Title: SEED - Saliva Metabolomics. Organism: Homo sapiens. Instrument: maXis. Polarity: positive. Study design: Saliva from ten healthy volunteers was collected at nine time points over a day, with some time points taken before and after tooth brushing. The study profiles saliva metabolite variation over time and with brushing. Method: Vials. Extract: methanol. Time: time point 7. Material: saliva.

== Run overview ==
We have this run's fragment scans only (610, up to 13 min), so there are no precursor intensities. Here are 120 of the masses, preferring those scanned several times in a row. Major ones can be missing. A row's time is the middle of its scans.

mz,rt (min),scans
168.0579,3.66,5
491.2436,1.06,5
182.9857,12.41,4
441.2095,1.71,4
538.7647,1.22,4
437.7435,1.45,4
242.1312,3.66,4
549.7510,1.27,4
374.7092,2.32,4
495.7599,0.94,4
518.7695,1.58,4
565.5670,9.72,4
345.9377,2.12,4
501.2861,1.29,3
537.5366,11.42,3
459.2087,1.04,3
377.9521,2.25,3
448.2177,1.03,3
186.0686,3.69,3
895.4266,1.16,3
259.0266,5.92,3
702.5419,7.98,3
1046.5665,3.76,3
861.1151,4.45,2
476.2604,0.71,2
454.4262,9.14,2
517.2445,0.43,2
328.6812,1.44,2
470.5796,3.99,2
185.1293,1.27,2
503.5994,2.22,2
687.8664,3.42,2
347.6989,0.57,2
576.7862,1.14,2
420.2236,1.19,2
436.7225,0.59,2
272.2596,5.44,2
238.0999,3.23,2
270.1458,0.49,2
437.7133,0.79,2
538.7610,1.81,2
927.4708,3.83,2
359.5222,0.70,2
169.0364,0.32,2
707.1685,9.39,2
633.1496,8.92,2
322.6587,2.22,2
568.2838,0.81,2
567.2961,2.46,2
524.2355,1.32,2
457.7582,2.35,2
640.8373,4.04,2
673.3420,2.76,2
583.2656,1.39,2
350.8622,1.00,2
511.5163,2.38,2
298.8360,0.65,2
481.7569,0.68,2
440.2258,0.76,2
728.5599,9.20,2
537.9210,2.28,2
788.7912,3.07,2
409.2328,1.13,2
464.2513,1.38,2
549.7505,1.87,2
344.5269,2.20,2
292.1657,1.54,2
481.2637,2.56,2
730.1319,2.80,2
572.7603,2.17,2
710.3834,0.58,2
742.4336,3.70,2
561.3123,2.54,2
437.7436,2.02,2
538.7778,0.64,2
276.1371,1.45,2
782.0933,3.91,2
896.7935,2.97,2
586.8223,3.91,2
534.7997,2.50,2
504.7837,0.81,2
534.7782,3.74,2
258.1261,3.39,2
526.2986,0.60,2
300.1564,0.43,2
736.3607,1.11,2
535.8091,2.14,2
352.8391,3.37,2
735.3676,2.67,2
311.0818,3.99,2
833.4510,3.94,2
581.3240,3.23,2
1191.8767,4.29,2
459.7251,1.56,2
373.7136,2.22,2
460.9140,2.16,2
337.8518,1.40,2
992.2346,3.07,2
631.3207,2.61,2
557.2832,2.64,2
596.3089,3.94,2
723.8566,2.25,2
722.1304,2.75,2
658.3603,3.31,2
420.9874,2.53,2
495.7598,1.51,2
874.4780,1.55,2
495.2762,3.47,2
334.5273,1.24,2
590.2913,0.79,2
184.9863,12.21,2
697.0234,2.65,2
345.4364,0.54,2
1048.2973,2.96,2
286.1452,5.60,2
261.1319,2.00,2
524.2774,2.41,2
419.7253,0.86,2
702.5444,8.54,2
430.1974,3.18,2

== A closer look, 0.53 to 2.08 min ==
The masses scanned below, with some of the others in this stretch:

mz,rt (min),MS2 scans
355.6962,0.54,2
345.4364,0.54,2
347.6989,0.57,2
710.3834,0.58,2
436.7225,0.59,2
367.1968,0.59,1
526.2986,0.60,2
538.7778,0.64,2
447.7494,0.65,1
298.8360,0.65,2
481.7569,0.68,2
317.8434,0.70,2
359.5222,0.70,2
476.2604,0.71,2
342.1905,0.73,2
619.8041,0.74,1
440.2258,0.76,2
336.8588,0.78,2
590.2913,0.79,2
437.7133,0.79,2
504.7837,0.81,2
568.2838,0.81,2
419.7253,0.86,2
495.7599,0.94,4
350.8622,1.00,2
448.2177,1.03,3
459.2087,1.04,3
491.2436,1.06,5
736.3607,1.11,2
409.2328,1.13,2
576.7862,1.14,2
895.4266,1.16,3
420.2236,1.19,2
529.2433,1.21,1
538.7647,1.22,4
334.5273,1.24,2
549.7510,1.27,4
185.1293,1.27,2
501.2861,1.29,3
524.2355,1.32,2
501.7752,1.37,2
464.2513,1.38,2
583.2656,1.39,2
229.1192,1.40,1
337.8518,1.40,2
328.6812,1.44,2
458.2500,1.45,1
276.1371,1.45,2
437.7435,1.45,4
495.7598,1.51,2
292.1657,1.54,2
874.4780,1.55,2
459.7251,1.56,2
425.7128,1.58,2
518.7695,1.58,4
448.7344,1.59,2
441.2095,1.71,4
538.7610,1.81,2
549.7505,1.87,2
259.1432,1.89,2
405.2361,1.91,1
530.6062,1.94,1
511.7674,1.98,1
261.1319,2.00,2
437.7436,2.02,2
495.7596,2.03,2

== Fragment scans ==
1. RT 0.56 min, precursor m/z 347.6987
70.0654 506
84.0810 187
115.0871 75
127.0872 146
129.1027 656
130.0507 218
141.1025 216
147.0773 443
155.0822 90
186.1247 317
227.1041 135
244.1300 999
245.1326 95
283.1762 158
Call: By mass alone: 130.0507 C5H8NO3+, 115.0871 C5H11N2O+, 84.0810 C5H10N+, 70.0654 C4H8N+. Commonly read as 84.0810 (lysine or pipecolate immonium), 70.0654 (proline immonium), though other structures fit.

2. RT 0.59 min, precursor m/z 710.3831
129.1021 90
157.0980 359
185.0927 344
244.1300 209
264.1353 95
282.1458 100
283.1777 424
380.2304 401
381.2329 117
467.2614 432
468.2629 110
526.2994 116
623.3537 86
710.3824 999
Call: Likely formula C31H51N9O10 ([M+H]+, ion C31H52N9O10+).
Candidates for C31H51N9O10 [M+H]+, with the chance of each: NCCCCC(NC(=O)CNC(=O)C1CCCN1C(=O)C1CCCN1C(=O)C(N)CO)C(=O)N1CCCC1C(=O)NC(CCC(N)=O)C(=O)O (in silico) 0.19; none of these 0.81
Peaks: 129.1021: C6H13N2O+; 157.0980: C7H13N2O2+; 185.0927: C8H13N2O3+; 264.1353: C13H18N3O3+; 623.3537: C28H47N8O8+ loss of C3H5NO2; 710.3824: precursor

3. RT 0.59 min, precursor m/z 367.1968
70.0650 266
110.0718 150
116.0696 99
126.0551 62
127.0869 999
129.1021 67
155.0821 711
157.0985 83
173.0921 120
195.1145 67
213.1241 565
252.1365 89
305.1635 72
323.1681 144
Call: [M+H]+ of C17H26N4O5; a weak lead is NCC(=O)N1CCCC1C(=O)N1CCCC1C(=O)N1CCCC1C(=O)O or something close to it.
Peaks: 70.0650: C4H8N+; 110.0718: C5H8N3+; 126.0551: C6H8NO2+; 129.1021: C6H13N2O+; 157.0985: C7H13N2O2+; 173.0921: C7H13N2O3+ loss of C10H14N2O2; 213.1241: C10H17N2O3+ loss of C7H10N2O2

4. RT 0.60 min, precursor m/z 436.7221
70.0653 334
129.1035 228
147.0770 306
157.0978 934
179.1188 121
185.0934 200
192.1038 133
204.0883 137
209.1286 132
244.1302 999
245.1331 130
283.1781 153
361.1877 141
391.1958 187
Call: By mass alone: 129.1035 C6H13N2O+, 70.0653 C4H8N+. Commonly read as 70.0653 (proline immonium), though other structures fit.

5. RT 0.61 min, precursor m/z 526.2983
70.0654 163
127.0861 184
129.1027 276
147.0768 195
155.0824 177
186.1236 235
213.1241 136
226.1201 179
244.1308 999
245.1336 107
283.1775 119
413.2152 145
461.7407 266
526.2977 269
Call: Likely formula C23H39N7O7 ([M+H]+, ion C23H40N7O7+). This scan alone may not settle the call.
Candidates for C23H39N7O7 [M+H]+, with the chance of each: NCCCCC(N)C(=O)NCC(=O)N1CCCC1C(=O)N1CCCC1C(=O)NC(CCC(N)=O)C(=O)O (in silico) 0.08; NCCCCC(NC(=O)C1CCCN1C(=O)CN)C(=O)N1CCCC1C(=O)NC(CCC(N)=O)C(=O)O (in silico) 0.04; none of these 0.88
Peaks: 70.0654: C4H8N+; 129.1027: C6H13N2O+; 147.0768: C5H11N2O3+; 186.1236: C8H16N3O2+; 213.1241: C10H17N2O3+; 413.2152: C17H29N6O6+ loss of C6H11NO; 526.2977: precursor

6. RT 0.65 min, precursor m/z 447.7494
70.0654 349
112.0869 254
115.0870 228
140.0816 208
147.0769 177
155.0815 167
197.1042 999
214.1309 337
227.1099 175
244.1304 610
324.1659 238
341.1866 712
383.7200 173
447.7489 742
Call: By mass alone: 115.0870 C5H11N2O+, 112.0869 C5H10N3+, 70.0654 C4H8N+. Commonly read as 70.0654 (proline immonium), though other structures fit.

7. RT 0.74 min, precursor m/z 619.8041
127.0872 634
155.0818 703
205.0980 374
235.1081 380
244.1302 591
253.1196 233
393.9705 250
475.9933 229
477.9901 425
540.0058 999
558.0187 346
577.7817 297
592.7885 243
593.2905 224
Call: Not annotated.

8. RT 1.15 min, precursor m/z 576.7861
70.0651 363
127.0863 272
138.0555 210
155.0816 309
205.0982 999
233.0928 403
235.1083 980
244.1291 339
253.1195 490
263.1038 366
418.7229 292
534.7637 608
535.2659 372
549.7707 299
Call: By mass alone: 70.0651 C4H8N+. Commonly read as 70.0651 (proline immonium), though other structures fit.

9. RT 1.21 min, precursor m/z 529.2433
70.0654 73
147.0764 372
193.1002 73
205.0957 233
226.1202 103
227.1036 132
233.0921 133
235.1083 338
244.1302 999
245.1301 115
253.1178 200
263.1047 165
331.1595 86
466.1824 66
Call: By mass alone: 147.0764 C5H11N2O3+, 70.0654 C4H8N+.

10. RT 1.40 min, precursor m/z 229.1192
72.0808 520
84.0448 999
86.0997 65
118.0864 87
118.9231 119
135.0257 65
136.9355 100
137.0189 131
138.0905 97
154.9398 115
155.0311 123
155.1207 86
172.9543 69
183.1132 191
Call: [M+H]+ of C10H16N2O4; a weak lead is Pyroglutamylvaline, CC(C)C(NC(=O)C1CCC(=O)N1)C(=O)O or something close to it.
Candidates for C10H16N2O4 [M+H]+, with the chance of each: Pyroglutamylvaline, CC(C)C(NC(=O)C1CCC(=O)N1)C(=O)O 0.44; none of these 0.56
Peaks: 72.0808: C4H10N+ loss of C6H7NO4; 84.0448: C4H6NO+ loss of C6H11NO3; 118.0864: C5H12NO2+ loss of C5H5NO2; 183.1132: C9H15N2O2+ loss of CH2O2

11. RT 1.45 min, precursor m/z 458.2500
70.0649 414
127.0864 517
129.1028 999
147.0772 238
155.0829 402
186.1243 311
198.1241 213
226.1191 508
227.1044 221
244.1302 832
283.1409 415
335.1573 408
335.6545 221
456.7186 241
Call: By mass alone: 70.0649 C4H8N+. Commonly read as 70.0649 (proline immonium), though other structures fit. Ranked ion formulas (unconfirmed): C21H36N3O8+ 0.09.

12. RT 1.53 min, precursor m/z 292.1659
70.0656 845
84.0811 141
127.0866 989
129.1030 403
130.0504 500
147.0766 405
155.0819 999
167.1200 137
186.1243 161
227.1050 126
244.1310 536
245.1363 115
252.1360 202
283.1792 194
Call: Tentative composition C15H22N3O3+. Another ion of the same compound would help confirm this.
Peaks: 70.0656: C4H8N+; 84.0811: C5H10N+; 129.1030: C6H13N2O+ loss of C9H9NO2; 130.0504: C5H8NO3+ loss of C10H14N2; 147.0766: C5H11N2O3+ loss of C10H11N; 186.1243: C8H16N3O2+ loss of C7H6O; 227.1050: C13H13N3O+•; 252.1360: C12H18N3O3+ loss of C3H4

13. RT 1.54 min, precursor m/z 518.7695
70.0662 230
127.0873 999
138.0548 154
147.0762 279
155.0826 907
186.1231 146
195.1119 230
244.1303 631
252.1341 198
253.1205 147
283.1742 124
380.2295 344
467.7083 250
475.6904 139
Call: By mass alone: 147.0762 C5H11N2O3+, 70.0662 C4H8N+. Commonly read as 70.0662 (proline immonium), though other structures fit.

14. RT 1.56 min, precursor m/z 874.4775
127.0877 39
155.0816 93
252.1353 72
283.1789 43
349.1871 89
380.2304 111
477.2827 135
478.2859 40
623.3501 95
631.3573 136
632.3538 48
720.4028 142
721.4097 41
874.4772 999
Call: No confident match or formula.

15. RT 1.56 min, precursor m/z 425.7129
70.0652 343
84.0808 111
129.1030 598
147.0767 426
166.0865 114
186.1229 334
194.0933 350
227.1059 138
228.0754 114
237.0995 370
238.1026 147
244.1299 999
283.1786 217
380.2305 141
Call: By mass alone: 147.0767 C5H11N2O3+, 84.0808 C5H10N+, 70.0652 C4H8N+. Commonly read as 70.0652 (proline immonium), though other structures fit.

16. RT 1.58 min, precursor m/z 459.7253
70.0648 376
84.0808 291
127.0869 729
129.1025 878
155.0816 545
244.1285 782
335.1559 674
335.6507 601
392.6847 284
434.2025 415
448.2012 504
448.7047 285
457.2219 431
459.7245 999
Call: By mass alone: 84.0808 C5H10N+, 70.0648 C4H8N+. Commonly read as 84.0808 (lysine or pipecolate immonium), 70.0648 (proline immonium), though other structures fit.

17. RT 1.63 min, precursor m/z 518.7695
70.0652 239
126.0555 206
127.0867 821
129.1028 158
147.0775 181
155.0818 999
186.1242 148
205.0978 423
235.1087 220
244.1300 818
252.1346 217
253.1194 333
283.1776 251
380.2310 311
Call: By mass alone: 70.0652 C4H8N+. Commonly read as 70.0652 (proline immonium), though other structures fit.

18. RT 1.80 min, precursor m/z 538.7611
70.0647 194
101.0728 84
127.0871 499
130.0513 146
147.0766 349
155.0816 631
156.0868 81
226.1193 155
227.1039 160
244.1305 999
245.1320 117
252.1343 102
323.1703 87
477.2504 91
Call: By mass alone: 147.0766 C5H11N2O3+, 130.0513 C5H8NO3+, 70.0647 C4H8N+. Commonly read as 70.0647 (proline immonium), though other structures fit.

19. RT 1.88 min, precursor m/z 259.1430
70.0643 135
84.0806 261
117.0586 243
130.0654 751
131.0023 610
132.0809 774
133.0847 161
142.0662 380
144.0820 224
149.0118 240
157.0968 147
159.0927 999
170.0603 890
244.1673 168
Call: By mass alone: 132.0809 C9H10N+, 130.0654 C9H8N+, 84.0806 C5H10N+, 70.0643 C4H8N+. Commonly read as 130.0654 (indole methylene), 84.0806 (lysine or pipecolate immonium), though other structures fit.

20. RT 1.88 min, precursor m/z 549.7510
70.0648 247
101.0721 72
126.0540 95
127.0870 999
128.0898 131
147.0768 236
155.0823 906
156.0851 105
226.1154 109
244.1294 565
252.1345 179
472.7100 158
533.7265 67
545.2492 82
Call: By mass alone: 147.0768 C5H11N2O3+, 101.0721 C4H9N2O+, 70.0648 C4H8N+. Commonly read as 70.0648 (proline immonium), though other structures fit.

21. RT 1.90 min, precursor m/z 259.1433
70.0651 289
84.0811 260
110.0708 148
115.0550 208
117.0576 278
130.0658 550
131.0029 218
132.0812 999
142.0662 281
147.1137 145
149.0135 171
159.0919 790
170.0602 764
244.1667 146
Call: By mass alone: 159.0919 C10H11N2+, 142.0662 C10H8N+, 132.0812 C9H10N+, 130.0658 C9H8N+, 115.0550 C9H7+, 84.0811 C5H10N+, 70.0651 C4H8N+. Commonly read as 159.0919 (tryptophan immonium), 130.0658 (indole methylene), 84.0811 (lysine or pipecolate immonium), though other structures fit. Ranked ion formulas (unconfirmed): C15H19N2O2+ 0.18.

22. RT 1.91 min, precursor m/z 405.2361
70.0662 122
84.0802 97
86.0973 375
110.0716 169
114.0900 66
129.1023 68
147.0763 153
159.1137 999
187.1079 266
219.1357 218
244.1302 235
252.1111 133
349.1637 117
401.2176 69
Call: [M+H]+ of C17H32N4O7; a weak lead is CC(C)CC(NC(=O)C(NC(=O)C(N)CO)C(C)C)C(=O)NC(CO)C(=O)O or something close to it.
Candidates for C17H32N4O7 [M+H]+, with the chance of each: CC(C)CC(NC(=O)C(NC(=O)C(N)CO)C(C)C)C(=O)NC(CO)C(=O)O 0.40; CCC(C)C(NC(=O)C(NC(=O)C(N)CO)C(C)C)C(=O)NC(CO)C(=O)O (in silico) 0.04; none of these 0.56
Peaks: 70.0662: C4H8N+; 84.0802: C5H10N+; 86.0973: C5H12N+; 110.0716: C5H8N3+; 129.1023: C6H13N2O+; 147.0763: C5H11N2O3+; 159.1137: C7H15N2O2+; 187.1079: C8H15N2O3+; 219.1357: C9H19N2O4+ loss of C8H14N2O3

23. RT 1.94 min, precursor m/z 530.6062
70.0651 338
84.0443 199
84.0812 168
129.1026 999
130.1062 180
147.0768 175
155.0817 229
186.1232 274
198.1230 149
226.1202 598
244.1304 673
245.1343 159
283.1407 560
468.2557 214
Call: By mass alone: 147.0768 C5H11N2O3+, 84.0812 C5H10N+, 84.0443 C4H6NO+, 70.0651 C4H8N+. Commonly read as 84.0812 (lysine or pipecolate immonium), 84.0443 (glutamate or glutamine fragment), 70.0651 (proline immonium), though other structures fit.

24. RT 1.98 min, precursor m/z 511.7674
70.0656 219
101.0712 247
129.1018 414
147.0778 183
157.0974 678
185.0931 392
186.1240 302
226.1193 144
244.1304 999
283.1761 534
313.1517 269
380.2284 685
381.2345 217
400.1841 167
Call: By mass alone: 101.0712 C4H9N2O+, 70.0656 C4H8N+. Commonly read as 70.0656 (proline immonium), though other structures fit.

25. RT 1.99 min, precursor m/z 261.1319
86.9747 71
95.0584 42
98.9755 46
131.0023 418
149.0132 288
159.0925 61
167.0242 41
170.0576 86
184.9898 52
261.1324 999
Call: Tentative composition C10H22NaO6+. Another ion of the same compound would help confirm this.

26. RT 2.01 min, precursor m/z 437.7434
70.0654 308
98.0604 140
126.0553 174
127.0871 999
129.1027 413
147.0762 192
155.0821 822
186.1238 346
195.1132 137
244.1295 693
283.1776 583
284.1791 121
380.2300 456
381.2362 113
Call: By mass alone: 147.0762 C5H11N2O3+, 70.0654 C4H8N+. Commonly read as 70.0654 (proline immonium), though other structures fit.

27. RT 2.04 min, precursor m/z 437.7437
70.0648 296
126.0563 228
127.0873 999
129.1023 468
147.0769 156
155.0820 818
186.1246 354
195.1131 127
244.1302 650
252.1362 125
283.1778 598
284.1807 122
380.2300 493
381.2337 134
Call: By mass alone: 126.0563 C6H8NO2+, 70.0648 C4H8N+. Commonly read as 70.0648 (proline immonium), though other structures fit.

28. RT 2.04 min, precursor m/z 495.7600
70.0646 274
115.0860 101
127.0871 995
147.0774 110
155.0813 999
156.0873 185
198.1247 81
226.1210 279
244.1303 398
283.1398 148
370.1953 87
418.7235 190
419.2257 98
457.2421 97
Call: By mass alone: 115.0860 C5H11N2O+, 70.0646 C4H8N+. Commonly read as 70.0646 (proline immonium), though other structures fit.

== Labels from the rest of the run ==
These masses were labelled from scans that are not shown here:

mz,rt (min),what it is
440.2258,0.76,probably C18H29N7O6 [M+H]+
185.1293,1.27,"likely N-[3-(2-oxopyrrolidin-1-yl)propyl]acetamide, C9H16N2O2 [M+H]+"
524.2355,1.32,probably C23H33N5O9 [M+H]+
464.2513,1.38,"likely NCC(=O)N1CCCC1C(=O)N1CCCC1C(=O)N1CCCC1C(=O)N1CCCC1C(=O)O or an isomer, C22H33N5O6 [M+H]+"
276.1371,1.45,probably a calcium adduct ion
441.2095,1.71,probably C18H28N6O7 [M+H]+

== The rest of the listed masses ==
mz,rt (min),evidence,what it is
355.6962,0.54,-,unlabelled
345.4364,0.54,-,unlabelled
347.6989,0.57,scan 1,unlabelled
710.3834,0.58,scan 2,probably C31H51N9O10 [M+H]+
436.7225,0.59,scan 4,unlabelled
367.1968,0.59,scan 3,"tentatively NCC(=O)N1CCCC1C(=O)N1CCCC1C(=O)N1CCCC1C(=O)O or an isomer, C17H26N4O5 [M+H]+"
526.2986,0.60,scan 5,probably C23H39N7O7 [M+H]+
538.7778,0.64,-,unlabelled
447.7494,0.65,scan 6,unlabelled
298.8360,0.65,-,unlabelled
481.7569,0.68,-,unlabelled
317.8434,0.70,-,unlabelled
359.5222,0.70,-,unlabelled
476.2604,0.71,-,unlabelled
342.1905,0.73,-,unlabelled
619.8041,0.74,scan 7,unlabelled
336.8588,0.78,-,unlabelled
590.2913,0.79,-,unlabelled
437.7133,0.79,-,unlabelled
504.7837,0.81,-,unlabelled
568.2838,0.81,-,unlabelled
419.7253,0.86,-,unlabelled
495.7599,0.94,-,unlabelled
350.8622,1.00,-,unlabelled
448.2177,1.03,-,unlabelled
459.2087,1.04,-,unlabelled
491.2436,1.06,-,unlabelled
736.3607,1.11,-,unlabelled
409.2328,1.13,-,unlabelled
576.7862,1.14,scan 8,unlabelled
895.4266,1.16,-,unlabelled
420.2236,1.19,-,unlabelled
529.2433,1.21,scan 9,unlabelled
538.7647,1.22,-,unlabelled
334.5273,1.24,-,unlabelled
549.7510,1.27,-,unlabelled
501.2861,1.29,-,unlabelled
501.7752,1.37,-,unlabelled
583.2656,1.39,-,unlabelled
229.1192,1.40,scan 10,"tentatively Pyroglutamylvaline or an isomer, C10H16N2O4 [M+H]+"
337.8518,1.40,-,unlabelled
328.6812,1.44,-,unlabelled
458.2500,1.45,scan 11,unlabelled
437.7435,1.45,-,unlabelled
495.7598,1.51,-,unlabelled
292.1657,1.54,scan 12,tentatively C15H22N3O3+
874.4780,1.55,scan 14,unlabelled
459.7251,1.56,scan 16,unlabelled
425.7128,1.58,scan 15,unlabelled
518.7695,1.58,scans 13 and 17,unlabelled
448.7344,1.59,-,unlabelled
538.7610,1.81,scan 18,unlabelled
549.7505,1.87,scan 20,unlabelled
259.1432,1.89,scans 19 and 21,unlabelled
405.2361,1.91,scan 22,"tentatively CC(C)CC(NC(=O)C(NC(=O)C(N)CO)C(C)C)C(=O)NC(CO)C(=O)O or an isomer, C17H32N4O7 [M+H]+"
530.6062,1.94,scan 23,unlabelled
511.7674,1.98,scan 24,unlabelled
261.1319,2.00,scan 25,tentatively C10H22NaO6+
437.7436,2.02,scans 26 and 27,unlabelled
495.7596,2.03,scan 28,unlabelled